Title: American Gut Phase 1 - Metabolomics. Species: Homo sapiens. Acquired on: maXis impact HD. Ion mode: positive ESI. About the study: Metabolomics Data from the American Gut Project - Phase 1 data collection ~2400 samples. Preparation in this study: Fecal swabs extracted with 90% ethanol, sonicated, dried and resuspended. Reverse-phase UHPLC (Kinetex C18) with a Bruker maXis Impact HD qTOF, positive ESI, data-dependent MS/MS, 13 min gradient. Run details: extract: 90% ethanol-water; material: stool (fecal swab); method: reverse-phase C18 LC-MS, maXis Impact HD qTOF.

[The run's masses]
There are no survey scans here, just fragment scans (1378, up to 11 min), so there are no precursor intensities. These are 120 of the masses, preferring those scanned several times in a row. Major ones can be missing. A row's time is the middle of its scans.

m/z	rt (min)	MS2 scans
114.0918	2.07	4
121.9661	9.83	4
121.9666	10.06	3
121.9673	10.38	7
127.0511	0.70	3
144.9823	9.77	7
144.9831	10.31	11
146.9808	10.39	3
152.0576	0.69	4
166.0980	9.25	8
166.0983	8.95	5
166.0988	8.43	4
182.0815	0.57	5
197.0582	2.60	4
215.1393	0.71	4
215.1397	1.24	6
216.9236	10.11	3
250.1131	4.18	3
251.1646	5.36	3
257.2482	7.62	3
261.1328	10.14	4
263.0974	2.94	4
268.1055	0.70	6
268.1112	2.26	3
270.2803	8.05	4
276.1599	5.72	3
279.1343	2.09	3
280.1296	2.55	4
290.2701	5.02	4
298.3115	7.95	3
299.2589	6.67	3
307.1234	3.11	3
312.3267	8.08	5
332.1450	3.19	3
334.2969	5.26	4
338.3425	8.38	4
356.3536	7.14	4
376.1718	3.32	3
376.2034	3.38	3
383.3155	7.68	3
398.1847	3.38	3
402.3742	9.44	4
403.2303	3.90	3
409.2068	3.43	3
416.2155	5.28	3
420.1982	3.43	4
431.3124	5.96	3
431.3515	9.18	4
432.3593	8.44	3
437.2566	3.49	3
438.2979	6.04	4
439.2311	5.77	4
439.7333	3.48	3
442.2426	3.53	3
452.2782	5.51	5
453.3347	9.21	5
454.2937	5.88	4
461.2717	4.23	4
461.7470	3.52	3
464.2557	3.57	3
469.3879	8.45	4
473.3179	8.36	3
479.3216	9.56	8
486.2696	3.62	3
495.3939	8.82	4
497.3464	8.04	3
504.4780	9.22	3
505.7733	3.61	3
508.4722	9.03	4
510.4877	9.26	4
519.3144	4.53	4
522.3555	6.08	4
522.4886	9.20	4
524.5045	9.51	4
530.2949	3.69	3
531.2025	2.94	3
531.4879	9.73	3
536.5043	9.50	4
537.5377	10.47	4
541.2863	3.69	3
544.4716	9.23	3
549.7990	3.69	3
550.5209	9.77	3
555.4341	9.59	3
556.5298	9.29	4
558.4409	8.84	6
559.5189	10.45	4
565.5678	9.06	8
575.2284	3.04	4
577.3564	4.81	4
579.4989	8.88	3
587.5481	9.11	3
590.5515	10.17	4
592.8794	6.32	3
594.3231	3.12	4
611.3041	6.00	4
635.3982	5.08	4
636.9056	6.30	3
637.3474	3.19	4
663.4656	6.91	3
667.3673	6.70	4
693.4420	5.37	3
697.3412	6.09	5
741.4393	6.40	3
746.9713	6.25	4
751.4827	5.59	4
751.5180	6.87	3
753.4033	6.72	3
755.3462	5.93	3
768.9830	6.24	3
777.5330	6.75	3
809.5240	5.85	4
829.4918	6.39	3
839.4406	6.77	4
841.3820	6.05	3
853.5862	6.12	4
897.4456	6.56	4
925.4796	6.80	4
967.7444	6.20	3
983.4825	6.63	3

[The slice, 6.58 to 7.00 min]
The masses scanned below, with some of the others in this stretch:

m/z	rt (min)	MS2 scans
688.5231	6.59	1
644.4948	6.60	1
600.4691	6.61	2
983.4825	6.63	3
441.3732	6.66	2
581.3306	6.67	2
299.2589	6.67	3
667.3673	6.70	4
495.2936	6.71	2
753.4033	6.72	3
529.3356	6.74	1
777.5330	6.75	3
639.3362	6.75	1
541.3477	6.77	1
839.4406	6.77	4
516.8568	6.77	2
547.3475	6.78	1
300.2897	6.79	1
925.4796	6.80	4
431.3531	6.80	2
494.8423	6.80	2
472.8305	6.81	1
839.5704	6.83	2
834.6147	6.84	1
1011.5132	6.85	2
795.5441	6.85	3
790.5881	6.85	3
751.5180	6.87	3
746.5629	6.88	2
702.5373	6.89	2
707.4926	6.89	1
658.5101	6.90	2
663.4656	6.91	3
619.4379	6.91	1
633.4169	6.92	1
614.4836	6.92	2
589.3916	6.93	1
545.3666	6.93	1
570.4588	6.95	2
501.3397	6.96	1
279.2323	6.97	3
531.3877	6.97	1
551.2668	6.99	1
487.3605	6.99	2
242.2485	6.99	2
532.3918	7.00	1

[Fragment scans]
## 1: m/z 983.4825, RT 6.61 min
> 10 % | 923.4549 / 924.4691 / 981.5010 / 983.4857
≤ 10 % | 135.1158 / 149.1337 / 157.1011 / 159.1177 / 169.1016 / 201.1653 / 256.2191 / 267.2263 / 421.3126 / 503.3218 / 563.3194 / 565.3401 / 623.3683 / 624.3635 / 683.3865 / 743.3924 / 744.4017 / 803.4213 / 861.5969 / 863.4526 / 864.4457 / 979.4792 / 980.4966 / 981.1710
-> Best ion formula, uncertain: C47H76NaO20+. (p = 0.83).
Assigned peaks:
  135.1158: C10H15+
  157.1011: C12H13+
  169.1016: C13H13+
  256.2191: C19H28+•
  421.3126: C22H45O7+
  503.3218: C26H47O9+
  624.3635: C35H53NaO8+•
  683.3865: C32H59O15+
  744.4017: C39H61NaO12+•
  923.4549: C45H72NaO18+
  983.4857: precursor

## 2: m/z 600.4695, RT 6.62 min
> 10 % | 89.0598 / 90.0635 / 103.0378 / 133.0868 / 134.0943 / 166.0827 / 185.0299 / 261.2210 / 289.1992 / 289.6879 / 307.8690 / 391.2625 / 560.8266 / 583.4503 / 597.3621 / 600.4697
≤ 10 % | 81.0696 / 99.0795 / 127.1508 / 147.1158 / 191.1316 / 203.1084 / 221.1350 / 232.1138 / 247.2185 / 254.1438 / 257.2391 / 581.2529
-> Best ion formula, uncertain: C30H66NO10+.

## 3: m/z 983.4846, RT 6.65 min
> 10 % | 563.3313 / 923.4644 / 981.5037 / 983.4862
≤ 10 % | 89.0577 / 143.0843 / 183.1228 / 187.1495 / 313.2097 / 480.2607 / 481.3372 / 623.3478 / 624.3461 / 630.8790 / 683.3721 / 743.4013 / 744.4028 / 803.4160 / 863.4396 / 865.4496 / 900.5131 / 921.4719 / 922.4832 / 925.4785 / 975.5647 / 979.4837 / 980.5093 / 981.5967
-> Best ion formula, uncertain: C47H76NaO20+. (p = 0.56).
Assigned peaks:
  143.0843: C11H11+
  481.3372: C24H49O9+
  563.3313: C33H48NaO6+
  623.3478: C26H55O16+
  744.4028: C39H61NaO12+•
  803.4160: C41H64NaO14+
  865.4496: C43H70NaO16+
  921.4719: C44H73O20+
  922.4832: C46H75NaO17+•
  983.4862: precursor

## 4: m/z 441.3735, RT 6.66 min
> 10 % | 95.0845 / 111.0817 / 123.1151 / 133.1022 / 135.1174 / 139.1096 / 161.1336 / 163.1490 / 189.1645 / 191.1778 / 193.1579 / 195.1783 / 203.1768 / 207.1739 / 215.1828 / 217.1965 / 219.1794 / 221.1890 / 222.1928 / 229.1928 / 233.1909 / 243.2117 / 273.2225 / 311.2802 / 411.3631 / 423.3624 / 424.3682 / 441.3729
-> The ion is C30H49O2+.

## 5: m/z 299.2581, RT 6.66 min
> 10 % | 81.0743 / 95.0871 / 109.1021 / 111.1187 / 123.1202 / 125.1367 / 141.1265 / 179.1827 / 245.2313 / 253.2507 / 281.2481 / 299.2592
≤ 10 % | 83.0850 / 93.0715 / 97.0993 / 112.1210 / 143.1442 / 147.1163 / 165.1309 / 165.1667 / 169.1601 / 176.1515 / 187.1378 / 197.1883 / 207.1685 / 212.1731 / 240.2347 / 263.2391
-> The ion is C18H35O3+.

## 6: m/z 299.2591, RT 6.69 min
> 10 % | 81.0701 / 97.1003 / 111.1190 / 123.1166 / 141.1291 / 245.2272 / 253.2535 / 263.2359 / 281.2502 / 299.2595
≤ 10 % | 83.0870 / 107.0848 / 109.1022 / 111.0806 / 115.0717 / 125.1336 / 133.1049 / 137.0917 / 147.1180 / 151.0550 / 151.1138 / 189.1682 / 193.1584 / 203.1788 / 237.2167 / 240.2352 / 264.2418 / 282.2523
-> The ion is C18H35O3+. A better scan would help confirm this.

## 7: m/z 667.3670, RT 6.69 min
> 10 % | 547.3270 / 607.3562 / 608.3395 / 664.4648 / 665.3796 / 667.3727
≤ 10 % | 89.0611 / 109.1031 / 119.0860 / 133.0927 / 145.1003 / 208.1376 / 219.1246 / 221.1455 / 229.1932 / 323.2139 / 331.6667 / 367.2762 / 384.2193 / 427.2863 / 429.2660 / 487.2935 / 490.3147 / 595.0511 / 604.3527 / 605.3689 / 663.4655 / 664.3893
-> Low-mass fragments fit 145.1003 C11H13+, 119.0860 C9H11+. No formula scored well. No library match.

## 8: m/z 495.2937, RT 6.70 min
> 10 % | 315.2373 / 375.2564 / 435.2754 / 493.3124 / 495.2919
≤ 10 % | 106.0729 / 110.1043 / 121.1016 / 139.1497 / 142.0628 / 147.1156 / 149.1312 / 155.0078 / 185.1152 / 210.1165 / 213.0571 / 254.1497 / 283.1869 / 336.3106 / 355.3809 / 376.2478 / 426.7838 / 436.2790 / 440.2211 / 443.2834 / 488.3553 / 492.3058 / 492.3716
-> Best ion formula, uncertain: C25H44NaO8+. A better scan would help confirm this.

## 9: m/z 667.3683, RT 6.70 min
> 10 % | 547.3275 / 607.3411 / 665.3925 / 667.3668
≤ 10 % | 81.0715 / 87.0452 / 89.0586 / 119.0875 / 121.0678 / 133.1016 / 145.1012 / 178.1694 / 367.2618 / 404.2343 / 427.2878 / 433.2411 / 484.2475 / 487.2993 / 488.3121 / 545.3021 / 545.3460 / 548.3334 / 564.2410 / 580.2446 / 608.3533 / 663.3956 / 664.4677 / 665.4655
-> Low-mass fragments fit 145.1012 C11H13+, 133.1016 C10H13+, 89.0586 C4H9O2+. No formula scored well. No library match.

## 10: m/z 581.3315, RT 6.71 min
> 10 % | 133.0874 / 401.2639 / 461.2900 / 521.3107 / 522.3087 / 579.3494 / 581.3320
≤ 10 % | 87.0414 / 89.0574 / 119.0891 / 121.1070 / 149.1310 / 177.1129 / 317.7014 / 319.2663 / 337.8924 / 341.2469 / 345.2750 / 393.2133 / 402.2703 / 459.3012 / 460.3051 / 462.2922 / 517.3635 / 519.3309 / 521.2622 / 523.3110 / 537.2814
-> Best ion formula, uncertain: C29H50NaO10+. A better scan would help confirm this.

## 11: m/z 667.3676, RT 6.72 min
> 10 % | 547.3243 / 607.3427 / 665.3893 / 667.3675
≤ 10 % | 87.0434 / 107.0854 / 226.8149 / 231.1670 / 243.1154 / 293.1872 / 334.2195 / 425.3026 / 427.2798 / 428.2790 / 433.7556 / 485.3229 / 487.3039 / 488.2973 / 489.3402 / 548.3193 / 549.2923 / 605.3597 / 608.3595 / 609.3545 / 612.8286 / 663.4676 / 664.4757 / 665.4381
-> Losses from the precursor: C2H4O2 to 607.3427, C6H12O6 to 487.3039. Low-mass fragments fit 107.0854 C8H11+, 87.0434 C4H7O2+. No formula scored well. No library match.

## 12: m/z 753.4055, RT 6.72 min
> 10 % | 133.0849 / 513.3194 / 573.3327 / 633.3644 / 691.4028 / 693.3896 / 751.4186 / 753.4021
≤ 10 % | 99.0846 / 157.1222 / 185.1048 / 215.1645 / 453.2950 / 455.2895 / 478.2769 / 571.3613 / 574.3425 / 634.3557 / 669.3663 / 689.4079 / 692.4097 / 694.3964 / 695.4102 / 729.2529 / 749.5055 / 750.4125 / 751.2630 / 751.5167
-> Low-mass fragments fit 157.1222 C9H17O2+. No formula scored well. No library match.

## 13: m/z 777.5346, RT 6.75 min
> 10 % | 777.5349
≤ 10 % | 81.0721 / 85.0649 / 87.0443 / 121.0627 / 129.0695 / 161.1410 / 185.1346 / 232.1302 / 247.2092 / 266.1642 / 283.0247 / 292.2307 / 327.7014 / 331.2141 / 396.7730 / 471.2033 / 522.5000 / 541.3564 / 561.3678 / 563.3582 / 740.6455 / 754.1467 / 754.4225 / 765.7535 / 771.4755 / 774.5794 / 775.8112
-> Low-mass fragments fit 129.0695 C10H9+, 87.0443 C4H7O2+, 85.0649 C5H9O+. No formula scored well. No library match.

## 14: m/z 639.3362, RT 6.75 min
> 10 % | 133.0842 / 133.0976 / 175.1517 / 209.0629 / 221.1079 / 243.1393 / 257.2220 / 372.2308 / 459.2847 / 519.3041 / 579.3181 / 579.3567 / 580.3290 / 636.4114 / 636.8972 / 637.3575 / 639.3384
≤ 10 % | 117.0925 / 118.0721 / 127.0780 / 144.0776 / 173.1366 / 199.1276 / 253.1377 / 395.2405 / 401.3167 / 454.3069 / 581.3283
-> Best ion formula, uncertain: C31H52NaO12+. A better scan would help confirm this.

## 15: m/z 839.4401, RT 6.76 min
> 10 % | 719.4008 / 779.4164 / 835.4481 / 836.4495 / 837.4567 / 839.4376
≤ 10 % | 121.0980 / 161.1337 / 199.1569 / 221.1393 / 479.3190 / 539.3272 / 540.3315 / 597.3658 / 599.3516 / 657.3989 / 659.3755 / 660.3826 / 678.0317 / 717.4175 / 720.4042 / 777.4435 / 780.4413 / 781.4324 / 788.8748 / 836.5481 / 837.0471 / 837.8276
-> Best ion formula, uncertain: C41H68NaO16+. A better scan would help confirm this.

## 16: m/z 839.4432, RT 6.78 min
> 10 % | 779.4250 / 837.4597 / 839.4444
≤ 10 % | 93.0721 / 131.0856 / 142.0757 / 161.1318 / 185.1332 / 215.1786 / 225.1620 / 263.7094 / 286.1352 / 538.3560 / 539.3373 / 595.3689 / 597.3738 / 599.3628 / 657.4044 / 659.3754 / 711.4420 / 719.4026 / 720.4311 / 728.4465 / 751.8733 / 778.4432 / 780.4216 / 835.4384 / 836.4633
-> Best ion formula, uncertain: C41H68NaO16+. A better scan would help confirm this.

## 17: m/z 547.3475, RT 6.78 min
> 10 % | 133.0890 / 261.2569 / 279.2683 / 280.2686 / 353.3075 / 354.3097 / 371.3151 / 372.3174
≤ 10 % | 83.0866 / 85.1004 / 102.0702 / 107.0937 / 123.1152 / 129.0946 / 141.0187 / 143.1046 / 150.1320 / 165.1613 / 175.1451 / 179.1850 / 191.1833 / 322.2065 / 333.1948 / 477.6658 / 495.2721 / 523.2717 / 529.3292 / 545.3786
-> The ion is C28H51O10+. (p = 0.94).
Assigned peaks:
  85.1004: C6H13+
  141.0187: C6H5O4+
  261.2569: C19H33+
  279.2683: C19H35O+
  371.3151: C22H43O4+

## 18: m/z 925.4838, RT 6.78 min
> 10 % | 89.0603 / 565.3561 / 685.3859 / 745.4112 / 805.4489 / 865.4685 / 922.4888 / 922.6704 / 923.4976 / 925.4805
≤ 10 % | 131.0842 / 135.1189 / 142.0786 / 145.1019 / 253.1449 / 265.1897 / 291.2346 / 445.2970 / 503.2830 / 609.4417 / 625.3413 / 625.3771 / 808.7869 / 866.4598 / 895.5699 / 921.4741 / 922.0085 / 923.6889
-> Low-mass fragments fit 89.0603 C4H9O2+. No formula scored well. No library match.

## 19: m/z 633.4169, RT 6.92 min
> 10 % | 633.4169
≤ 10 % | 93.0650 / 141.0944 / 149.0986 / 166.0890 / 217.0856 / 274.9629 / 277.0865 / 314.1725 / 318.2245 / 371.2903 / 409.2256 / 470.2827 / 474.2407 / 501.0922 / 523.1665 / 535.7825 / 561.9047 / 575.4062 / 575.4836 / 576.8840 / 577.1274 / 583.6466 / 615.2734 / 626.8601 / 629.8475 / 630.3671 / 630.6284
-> Best ion formula, uncertain: C31H62NaO11+. A better scan would help confirm this.

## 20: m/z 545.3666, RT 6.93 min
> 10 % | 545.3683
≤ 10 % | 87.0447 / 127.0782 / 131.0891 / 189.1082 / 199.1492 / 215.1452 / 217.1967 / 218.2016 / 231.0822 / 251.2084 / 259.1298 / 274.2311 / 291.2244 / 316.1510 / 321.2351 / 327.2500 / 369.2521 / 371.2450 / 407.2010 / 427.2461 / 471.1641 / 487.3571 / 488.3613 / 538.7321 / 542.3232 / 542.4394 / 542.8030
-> Best ion formula, uncertain: C27H54NaO9+. This ion alone may not settle the call.

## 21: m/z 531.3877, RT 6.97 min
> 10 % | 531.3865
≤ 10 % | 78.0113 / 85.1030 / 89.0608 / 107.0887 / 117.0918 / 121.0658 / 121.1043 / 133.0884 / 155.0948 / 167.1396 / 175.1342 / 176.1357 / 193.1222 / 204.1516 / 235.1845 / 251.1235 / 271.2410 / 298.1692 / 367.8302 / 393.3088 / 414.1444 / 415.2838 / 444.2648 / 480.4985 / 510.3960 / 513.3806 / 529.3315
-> Best ion formula, uncertain: C27H56NaO8+. This ion alone may not settle the call.

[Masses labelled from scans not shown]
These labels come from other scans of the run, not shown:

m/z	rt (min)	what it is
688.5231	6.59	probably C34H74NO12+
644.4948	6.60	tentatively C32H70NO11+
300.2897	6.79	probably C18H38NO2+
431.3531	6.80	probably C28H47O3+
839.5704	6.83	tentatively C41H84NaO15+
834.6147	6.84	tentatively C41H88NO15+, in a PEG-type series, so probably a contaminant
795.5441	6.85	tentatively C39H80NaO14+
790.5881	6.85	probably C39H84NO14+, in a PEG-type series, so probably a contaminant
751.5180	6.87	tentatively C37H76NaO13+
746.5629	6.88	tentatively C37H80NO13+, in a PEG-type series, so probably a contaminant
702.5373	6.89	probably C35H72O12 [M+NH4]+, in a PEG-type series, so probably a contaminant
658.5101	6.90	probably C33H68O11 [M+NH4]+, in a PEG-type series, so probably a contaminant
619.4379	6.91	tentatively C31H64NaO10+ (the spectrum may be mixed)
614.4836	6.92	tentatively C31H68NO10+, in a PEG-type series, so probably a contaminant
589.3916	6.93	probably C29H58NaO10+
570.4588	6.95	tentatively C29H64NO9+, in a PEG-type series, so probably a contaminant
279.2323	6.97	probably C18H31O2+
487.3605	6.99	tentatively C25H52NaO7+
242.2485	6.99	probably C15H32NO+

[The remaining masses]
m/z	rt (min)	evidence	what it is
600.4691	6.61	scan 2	tentatively C30H66NO10+
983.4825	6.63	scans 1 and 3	tentatively C47H76NaO20+
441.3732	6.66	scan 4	probably C30H49O2+
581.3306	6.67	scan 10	tentatively C29H50NaO10+
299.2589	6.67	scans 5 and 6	probably C18H35O3+
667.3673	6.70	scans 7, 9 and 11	unlabelled
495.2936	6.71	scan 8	tentatively C25H44NaO8+
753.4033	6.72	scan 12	unlabelled
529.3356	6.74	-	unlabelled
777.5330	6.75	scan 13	unlabelled
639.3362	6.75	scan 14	tentatively C31H52NaO12+
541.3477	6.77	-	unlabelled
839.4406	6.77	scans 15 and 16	tentatively C41H68NaO16+
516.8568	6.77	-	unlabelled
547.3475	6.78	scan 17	C28H51O10+
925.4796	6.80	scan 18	unlabelled
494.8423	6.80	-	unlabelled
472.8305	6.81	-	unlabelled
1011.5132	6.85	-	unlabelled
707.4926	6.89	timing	probably [M+Na]+ of the molecule that gives 702.5373 (C35H72O12), in a PEG-type series, so probably a contaminant
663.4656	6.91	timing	probably [M+Na]+ of the molecule that gives 658.5101 (C33H68O11), in a PEG-type series, so probably a contaminant
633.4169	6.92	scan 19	tentatively C31H62NaO11+
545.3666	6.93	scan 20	tentatively C27H54NaO9+
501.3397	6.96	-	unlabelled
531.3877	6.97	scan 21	tentatively C27H56NaO8+
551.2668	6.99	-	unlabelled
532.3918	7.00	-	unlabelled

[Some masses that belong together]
- At 6.89 min, 2 masses probably come from one molecule, C35H72O12, in a PEG-type series, so probably a contaminant: 702.5373 [M+NH4]+ and 707.4926 [M+Na]+.
- At 6.90 min, 2 masses probably come from one molecule, C33H68O11, in a PEG-type series, so probably a contaminant: 658.5101 [M+NH4]+ and 663.4656 [M+Na]+.